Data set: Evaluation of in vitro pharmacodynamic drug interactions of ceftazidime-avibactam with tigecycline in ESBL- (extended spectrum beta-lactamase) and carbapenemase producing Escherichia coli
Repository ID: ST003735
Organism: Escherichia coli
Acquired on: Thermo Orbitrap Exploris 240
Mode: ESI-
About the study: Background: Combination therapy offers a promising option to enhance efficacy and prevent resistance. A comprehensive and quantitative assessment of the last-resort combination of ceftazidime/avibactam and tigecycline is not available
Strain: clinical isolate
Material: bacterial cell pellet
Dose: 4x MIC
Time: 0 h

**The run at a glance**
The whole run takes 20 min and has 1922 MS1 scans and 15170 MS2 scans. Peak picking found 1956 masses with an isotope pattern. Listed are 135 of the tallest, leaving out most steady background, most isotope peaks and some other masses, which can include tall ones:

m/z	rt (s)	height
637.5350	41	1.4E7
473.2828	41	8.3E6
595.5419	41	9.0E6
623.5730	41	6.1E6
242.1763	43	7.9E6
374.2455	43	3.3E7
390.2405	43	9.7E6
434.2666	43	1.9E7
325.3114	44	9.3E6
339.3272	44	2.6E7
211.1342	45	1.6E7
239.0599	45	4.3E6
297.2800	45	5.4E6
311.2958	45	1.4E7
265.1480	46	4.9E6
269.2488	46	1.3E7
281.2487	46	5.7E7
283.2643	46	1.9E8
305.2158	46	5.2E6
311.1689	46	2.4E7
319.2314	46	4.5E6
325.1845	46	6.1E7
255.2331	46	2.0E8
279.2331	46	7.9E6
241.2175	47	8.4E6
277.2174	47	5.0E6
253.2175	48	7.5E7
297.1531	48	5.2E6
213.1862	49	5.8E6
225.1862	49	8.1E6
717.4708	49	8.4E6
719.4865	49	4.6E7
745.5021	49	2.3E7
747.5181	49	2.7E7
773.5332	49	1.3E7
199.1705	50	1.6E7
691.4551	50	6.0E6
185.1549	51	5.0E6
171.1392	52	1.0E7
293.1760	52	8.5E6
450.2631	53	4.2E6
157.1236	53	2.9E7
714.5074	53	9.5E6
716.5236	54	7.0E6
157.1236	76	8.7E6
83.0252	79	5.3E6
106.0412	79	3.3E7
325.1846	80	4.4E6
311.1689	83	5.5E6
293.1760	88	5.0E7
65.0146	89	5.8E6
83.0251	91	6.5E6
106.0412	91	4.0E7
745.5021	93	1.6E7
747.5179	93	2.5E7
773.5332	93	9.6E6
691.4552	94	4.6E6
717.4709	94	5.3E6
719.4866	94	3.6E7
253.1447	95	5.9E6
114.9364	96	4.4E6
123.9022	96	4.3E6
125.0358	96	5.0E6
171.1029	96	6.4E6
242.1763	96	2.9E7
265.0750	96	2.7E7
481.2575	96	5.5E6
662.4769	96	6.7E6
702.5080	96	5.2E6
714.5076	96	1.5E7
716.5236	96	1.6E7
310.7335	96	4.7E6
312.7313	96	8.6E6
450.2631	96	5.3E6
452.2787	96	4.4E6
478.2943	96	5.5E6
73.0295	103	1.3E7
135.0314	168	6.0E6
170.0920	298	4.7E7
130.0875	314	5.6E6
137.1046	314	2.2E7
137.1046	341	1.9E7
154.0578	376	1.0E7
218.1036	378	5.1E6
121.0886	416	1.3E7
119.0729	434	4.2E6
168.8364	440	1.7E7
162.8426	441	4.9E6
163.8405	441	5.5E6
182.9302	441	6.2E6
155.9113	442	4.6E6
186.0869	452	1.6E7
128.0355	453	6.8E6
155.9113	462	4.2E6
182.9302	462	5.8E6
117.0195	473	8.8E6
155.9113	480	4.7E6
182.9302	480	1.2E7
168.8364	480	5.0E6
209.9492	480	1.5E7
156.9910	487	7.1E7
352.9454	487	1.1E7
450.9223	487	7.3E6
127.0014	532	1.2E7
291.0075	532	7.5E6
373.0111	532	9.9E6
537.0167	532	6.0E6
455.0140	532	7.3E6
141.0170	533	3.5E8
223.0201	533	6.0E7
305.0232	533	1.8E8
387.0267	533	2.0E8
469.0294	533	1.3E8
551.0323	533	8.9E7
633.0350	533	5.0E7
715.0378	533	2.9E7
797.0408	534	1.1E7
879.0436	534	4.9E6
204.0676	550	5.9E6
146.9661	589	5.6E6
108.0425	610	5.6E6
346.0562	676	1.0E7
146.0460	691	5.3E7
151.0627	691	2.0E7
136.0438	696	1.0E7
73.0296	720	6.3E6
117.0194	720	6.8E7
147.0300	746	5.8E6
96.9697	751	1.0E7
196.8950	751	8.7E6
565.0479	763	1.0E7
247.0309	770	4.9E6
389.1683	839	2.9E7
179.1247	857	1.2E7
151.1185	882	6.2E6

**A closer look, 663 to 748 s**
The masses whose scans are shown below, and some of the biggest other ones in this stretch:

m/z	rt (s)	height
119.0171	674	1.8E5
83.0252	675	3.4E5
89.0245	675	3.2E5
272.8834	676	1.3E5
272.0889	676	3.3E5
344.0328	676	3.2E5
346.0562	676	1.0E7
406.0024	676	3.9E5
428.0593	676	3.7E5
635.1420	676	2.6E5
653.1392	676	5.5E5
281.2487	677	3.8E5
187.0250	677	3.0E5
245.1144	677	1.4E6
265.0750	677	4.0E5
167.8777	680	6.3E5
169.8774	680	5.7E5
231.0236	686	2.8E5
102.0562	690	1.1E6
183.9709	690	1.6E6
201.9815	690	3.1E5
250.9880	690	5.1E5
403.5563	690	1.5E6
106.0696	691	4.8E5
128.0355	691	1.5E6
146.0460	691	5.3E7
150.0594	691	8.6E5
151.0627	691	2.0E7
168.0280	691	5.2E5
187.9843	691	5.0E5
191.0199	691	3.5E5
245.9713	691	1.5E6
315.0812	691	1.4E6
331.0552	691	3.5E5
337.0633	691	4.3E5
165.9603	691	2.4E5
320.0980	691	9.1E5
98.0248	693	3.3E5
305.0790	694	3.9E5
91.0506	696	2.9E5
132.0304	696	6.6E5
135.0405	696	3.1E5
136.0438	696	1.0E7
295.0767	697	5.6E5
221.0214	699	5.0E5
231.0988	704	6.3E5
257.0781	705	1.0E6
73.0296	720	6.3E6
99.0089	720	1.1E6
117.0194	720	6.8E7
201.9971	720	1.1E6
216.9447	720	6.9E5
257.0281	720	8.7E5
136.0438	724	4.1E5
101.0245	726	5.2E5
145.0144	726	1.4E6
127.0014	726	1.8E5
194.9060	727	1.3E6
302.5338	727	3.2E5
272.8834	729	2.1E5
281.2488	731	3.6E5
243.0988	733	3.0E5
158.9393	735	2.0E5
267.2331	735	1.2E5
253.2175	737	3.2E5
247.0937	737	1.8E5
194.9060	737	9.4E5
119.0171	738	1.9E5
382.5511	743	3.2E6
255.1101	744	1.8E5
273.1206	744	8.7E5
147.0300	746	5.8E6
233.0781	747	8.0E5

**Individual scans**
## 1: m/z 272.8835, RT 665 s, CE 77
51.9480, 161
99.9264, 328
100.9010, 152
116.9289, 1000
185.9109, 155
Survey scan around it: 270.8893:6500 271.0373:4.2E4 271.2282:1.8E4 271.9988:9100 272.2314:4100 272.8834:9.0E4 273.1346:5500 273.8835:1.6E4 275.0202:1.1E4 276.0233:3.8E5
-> Likely inorganic or metal-containing ion. (p = 0.65)

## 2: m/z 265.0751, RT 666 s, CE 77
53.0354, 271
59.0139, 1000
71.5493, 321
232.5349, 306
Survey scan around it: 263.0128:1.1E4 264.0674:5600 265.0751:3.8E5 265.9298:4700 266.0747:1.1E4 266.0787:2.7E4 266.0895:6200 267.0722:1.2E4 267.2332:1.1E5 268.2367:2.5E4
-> Composition C10H17O6S-; not identified further. This scan alone may not settle the call. (p = 0.92).
Peak assignments: 59.0139 C2H3O2-

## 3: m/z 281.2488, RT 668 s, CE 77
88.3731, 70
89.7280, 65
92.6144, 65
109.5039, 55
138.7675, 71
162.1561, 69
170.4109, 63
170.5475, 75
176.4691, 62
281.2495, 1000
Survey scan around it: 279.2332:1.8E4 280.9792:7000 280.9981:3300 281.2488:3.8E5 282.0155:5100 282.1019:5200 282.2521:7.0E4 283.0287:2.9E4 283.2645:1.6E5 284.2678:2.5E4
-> Ion formula probably C18H33O2-. This scan alone may not settle the call.

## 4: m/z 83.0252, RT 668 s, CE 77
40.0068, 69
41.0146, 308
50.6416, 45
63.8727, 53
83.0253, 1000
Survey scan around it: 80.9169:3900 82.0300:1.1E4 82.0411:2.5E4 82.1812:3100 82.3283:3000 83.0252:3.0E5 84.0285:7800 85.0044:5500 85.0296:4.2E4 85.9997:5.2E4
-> Likely formula C3H4N2O ([M-H]-, ion C3H3N2O-). (p = 0.98).
Candidates for C3H4N2O [M-H]-, with the chance of each: N-cyanoacetamide, CC(=O)NC#N 45%; none of these 55%

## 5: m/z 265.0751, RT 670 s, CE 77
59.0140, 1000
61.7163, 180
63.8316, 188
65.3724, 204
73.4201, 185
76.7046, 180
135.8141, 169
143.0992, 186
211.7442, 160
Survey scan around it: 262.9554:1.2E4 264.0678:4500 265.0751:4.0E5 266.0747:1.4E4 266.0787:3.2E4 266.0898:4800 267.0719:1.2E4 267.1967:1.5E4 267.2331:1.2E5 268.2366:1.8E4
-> Composition C10H17O6S-; not identified further. This scan alone may not settle the call. Much of the strong signal is not assigned to this ion.

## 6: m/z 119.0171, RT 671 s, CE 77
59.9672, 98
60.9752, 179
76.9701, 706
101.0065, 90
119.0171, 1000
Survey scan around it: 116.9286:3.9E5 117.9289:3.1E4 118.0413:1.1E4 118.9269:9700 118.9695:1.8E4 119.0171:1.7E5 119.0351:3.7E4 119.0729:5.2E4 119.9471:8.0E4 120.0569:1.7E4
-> Ion formula probably C4H7O2S-. (p = 0.51). Likely class: Sulfonyls.
Peak assignments: 60.9752 CHOS- (C3H6O lost); 76.9701 CHO2S- (C3H6 lost); 101.0065 C4H5OS- (H2O lost); 119.0171 C4H7O2S- precursor

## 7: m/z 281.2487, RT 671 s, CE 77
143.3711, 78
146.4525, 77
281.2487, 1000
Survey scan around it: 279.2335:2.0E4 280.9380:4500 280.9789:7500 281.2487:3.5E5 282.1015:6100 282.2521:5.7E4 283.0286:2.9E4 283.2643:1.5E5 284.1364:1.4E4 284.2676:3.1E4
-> Ion formula probably C18H33O2-. This scan alone may not settle the call.

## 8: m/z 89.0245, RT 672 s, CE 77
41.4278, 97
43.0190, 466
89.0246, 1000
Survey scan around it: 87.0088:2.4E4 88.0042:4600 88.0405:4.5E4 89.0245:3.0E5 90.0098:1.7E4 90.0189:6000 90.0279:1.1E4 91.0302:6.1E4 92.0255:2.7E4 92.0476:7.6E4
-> Composition C3H5O3-; not identified further. This scan alone may not settle the call. (p = 0.98).
Peak assignments: 43.0190 C2H3O- (CH2O2 lost); 89.0246 C3H5O3- precursor

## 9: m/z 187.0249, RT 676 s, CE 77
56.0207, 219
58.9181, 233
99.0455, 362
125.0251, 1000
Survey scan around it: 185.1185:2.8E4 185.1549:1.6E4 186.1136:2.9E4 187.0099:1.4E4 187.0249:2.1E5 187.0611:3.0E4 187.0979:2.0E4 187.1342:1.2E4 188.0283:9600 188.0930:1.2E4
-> Composition C7H7O6-; not identified further. (p = 0.96).
Peak assignments: 99.0455 C5H7O2- (C2O4 lost); 125.0251 C6H5O3- (CH2O3 lost)

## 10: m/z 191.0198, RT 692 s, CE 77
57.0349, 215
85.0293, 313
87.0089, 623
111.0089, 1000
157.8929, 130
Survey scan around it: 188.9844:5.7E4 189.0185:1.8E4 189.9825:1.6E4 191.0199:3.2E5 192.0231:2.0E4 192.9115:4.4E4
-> Composition C6H7O7-; not identified further. (p = 1.00).
Peak assignments: 57.0349 C3H5O-; 85.0293 C4H5O2-; 87.0089 C3H3O3-; 111.0089 C5H3O3- (CH4O4 lost)

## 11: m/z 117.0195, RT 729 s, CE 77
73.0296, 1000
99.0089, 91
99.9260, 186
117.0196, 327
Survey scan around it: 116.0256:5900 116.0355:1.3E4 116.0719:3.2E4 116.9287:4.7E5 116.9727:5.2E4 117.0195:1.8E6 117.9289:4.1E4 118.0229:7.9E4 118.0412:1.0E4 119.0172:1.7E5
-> [M-H]- of C4H6O4; best candidate, uncertain: Succinic acid, O=C(O)CCC(=O)O. (p = 0.60).
Candidates for C4H6O4 [M-H]-, with the chance of each: Succinic acid, O=C(O)CCC(=O)O 60%; none of these 40%
Peak assignments: 73.0296 C3H5O2- (CO2 lost); 99.0089 C4H3O3- (H2O lost); 117.0196 C4H5O4- precursor

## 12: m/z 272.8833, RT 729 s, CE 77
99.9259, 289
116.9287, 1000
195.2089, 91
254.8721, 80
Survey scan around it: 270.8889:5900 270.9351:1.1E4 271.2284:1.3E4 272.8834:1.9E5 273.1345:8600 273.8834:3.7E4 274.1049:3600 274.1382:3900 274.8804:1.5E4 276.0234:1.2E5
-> Likely inorganic or metal-containing ion. This scan alone may not settle the call. (p = 0.78)

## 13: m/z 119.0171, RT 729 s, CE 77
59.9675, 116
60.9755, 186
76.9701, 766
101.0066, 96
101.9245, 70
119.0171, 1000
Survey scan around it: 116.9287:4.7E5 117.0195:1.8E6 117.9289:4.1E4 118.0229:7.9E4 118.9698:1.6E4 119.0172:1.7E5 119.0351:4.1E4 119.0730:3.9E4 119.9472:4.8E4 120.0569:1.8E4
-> Ion formula probably C4H7O2S-. (p = 0.51). Likely class: Sulfonyls.
Peak assignments: 60.9755 CHOS- (C3H6O lost); 76.9701 CHO2S- (C3H6 lost); 101.0066 C4H5OS- (H2O lost); 119.0171 C4H7O2S- precursor

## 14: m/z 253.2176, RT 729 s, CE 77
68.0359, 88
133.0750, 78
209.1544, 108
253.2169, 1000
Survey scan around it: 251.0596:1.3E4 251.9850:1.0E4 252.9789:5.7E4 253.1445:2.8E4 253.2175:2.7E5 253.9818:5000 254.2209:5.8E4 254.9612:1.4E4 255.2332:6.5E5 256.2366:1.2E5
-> Likely formula C16H30O2 ([M-H]-, ion C16H29O2-).

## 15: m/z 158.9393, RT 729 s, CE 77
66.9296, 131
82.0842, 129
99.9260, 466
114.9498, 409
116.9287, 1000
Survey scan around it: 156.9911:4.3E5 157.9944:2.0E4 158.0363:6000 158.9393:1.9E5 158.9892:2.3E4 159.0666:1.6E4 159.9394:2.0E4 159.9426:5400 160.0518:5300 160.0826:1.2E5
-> Likely metal adduct ion. (p = 0.82)

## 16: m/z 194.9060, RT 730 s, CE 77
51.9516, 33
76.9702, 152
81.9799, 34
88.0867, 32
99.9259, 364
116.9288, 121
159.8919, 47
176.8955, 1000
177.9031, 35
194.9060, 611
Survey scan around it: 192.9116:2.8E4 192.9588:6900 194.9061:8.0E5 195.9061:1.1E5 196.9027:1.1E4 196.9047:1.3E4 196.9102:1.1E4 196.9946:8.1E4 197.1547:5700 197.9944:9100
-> Likely inorganic or metal-containing ion. (p = 0.80)

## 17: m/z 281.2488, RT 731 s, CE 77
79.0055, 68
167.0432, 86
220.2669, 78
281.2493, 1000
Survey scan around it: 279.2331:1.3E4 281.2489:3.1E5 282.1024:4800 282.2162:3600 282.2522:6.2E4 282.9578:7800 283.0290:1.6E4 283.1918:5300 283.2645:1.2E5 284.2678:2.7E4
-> Composition C18H33O2-; not identified further.

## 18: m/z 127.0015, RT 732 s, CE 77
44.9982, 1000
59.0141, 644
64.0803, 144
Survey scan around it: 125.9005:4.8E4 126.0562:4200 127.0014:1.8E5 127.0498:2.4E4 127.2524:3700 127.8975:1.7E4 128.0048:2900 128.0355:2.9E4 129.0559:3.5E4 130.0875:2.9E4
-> Reads as salt cluster ion (C3H4O4Na-). This scan alone may not settle the call. (p = 0.95)

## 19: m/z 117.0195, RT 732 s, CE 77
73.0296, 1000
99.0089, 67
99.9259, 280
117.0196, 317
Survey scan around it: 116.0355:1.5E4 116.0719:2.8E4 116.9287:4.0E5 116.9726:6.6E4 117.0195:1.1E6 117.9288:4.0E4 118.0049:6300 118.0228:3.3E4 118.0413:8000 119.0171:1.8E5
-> [M-H]- of C4H6O4; best candidate, uncertain: Succinic acid, O=C(O)CCC(=O)O. (p = 0.60).
Candidates for C4H6O4 [M-H]-, with the chance of each: Succinic acid, O=C(O)CCC(=O)O 60%; none of these 40%
Peak assignments: 73.0296 C3H5O2- (CO2 lost); 99.0089 C4H3O3- (H2O lost); 117.0196 C4H5O4- precursor

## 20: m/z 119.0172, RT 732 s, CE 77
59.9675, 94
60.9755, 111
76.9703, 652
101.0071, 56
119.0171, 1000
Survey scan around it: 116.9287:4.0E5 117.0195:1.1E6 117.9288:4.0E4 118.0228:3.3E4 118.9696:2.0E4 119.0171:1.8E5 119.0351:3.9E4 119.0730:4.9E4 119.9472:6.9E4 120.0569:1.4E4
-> Ion formula probably C4H7O2S-. (p = 0.51). Likely class: Sulfonyls.
Peak assignments: 60.9755 CHOS- (C3H6O lost); 76.9703 CHO2S- (C3H6 lost); 101.0071 C4H5OS- (H2O lost); 119.0171 C4H7O2S- precursor

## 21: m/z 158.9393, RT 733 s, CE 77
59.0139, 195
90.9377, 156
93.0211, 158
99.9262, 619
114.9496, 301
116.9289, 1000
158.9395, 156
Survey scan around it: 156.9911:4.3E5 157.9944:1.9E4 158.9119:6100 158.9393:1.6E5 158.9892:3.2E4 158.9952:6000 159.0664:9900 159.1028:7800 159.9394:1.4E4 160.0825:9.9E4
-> Likely inorganic or metal-containing ion. (p = 0.80)

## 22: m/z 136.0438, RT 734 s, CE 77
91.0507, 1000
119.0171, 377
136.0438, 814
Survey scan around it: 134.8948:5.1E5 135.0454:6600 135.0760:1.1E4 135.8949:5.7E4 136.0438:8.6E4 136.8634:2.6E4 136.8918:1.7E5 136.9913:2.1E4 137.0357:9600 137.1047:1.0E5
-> Ion formula probably C4H10NO2S-.

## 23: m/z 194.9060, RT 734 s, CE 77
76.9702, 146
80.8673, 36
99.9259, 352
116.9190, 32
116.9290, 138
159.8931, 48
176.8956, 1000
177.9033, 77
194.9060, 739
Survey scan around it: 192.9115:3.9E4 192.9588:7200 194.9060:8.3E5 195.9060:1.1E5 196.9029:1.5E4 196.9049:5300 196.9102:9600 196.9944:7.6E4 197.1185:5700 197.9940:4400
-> Likely inorganic or metal-containing ion. (p = 0.80)

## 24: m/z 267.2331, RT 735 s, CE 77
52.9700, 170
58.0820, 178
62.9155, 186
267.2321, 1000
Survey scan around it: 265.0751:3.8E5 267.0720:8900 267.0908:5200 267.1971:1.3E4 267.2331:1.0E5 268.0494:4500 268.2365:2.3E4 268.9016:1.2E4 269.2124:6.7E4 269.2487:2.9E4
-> Ion formula probably C17H31O2-.

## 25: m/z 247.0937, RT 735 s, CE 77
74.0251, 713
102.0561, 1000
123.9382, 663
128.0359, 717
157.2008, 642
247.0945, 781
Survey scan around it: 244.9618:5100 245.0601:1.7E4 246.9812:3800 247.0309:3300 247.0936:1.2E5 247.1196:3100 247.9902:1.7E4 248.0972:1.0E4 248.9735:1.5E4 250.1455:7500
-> Likely formula C9H16N2O6 ([M-H]-, ion C9H15N2O6-). (p = 0.80). Likely class: Carboxylic acids and derivatives.
Peak assignments: 74.0251 C2H4NO2-; 102.0561 C4H8NO2-; 128.0359 C5H6NO3-; 247.0945 C9H15N2O6- precursor

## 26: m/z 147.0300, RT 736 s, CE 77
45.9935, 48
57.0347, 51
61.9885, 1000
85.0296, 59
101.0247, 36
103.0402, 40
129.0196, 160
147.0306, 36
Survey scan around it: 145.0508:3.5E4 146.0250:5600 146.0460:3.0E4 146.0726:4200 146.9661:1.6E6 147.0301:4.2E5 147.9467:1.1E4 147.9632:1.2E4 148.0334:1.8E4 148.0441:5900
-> Composition C5H7O5-; not identified further. Much of the strong signal is not assigned to this ion. The spectrum may be mixed.

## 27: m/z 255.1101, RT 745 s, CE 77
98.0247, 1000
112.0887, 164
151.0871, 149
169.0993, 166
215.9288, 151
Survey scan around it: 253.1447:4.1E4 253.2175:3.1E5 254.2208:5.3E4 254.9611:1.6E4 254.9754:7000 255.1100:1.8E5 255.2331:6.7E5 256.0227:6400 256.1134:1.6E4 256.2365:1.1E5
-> Composition C10H15N4O4-; not identified further. (p = 0.99).
Candidates for C10H16N4O4 [M-H]-, with the chance of each: NC(N)=NCCCC(C(=O)O)N1C(=O)CCC1=O 13%; none of these 87%
Peak assignments: 98.0247 C4H4NO2-; 112.0887 C5H10N3-; 151.0871 C8H11N2O-; 169.0993 C8H13N2O2- (C2H2N2O2 lost)

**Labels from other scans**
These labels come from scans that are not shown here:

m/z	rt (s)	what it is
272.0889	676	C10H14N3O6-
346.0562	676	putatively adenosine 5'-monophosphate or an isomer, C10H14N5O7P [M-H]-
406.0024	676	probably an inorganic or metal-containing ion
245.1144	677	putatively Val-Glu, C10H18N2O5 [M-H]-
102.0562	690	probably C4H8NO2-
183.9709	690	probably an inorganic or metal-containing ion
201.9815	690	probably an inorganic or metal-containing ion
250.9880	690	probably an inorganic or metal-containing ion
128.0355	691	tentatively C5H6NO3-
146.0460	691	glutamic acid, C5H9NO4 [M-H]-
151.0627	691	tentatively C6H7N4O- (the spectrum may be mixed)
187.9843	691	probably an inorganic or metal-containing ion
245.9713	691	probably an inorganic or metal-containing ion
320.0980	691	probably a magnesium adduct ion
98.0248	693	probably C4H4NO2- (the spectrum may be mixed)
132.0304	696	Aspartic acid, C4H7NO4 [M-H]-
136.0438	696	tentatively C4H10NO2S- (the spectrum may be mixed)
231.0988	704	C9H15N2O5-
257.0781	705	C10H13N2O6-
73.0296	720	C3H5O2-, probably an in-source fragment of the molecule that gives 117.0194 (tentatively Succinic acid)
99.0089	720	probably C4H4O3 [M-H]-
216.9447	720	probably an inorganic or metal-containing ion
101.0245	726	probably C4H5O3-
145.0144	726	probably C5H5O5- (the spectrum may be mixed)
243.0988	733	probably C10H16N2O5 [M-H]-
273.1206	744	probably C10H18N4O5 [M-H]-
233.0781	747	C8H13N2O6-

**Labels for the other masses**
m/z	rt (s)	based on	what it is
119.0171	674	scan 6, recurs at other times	tentatively C4H7O2S- (perhaps background, or a peak's tail)
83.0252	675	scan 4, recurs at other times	probably C3H4N2O [M-H]- (perhaps background, or a peak's tail)
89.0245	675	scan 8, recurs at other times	probably C3H5O3- (perhaps background, or a peak's tail)
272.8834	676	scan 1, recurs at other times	probably an inorganic or metal-containing ion (perhaps background, or a peak's tail)
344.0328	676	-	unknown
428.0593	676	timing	probably [M-H+CH3COONa]- of the molecule that gives 346.0562 (putatively adenosine 5'-monophosphate or an isomer)
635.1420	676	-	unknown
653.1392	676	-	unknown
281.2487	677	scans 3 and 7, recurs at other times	tentatively C18H33O2- (perhaps background, or a peak's tail)
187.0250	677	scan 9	C7H7O6-
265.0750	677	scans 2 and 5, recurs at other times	probably C10H17O6S- (perhaps background, or a peak's tail)
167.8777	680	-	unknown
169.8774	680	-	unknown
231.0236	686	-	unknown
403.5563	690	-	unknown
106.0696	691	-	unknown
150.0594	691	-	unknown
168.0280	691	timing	probably [M+Na-2H]- of the molecule that gives 146.0460 (glutamic acid)
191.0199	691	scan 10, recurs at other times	C6H7O7- (perhaps background, or a peak's tail)
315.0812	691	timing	probably [2M+Na-2H]- of the molecule that gives 146.0460 (glutamic acid)
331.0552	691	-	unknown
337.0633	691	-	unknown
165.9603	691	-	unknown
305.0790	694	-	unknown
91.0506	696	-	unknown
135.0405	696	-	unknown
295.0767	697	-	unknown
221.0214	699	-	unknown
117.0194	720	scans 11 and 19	tentatively Succinic acid, C4H6O4 [M-H]-
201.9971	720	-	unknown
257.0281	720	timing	probably [2M+Na-2H]- of the molecule that gives 117.0194 (tentatively Succinic acid)
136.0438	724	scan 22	tentatively C4H10NO2S-
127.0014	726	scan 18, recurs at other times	probably a salt cluster ion (perhaps background, or a peak's tail)
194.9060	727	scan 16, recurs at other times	probably an inorganic or metal-containing ion (perhaps background, or a peak's tail)
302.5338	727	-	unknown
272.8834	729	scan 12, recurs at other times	probably an inorganic or metal-containing ion (perhaps background, or a peak's tail)
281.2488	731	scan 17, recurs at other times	probably C18H33O2- (perhaps background, or a peak's tail)
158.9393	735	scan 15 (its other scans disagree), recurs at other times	probably a metal adduct ion (perhaps background, or a peak's tail)
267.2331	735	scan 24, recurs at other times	tentatively C17H31O2- (perhaps background, or a peak's tail)
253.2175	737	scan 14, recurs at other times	probably C16H30O2 [M-H]- (perhaps background, or a peak's tail)
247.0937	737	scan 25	probably C9H16N2O6 [M-H]-
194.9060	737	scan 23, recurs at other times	probably an inorganic or metal-containing ion (perhaps background, or a peak's tail)
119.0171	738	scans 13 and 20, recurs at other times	tentatively C4H7O2S- (perhaps background, or a peak's tail)
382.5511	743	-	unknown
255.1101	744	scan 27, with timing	probably [M-H-H2O]- of the molecule that gives 273.1206 (C10H18N4O5)
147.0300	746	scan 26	probably C5H7O5- (the spectrum may be mixed)

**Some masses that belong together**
- At 676 s, 2 masses probably come from one molecule, putatively adenosine 5'-monophosphate or an isomer (C10H14N5O7P): 346.0562 [M-H]- and 428.0593 [M-H+CH3COONa]-.
- At 691 s, 3 masses probably come from one molecule, glutamic acid (C5H9NO4): 146.0460 [M-H]-, 168.0280 [M+Na-2H]- and 315.0812 [2M+Na-2H]-.
- At 720 s, 3 masses probably come from one molecule, tentatively Succinic acid (C4H6O4): 117.0194 [M-H]-, 257.0281 [2M+Na-2H]- and 73.0296 fragment.
- At 744 s, 2 masses probably come from one molecule, C10H18N4O5: 273.1206 [M-H]- and 255.1101 [M-H-H2O]-.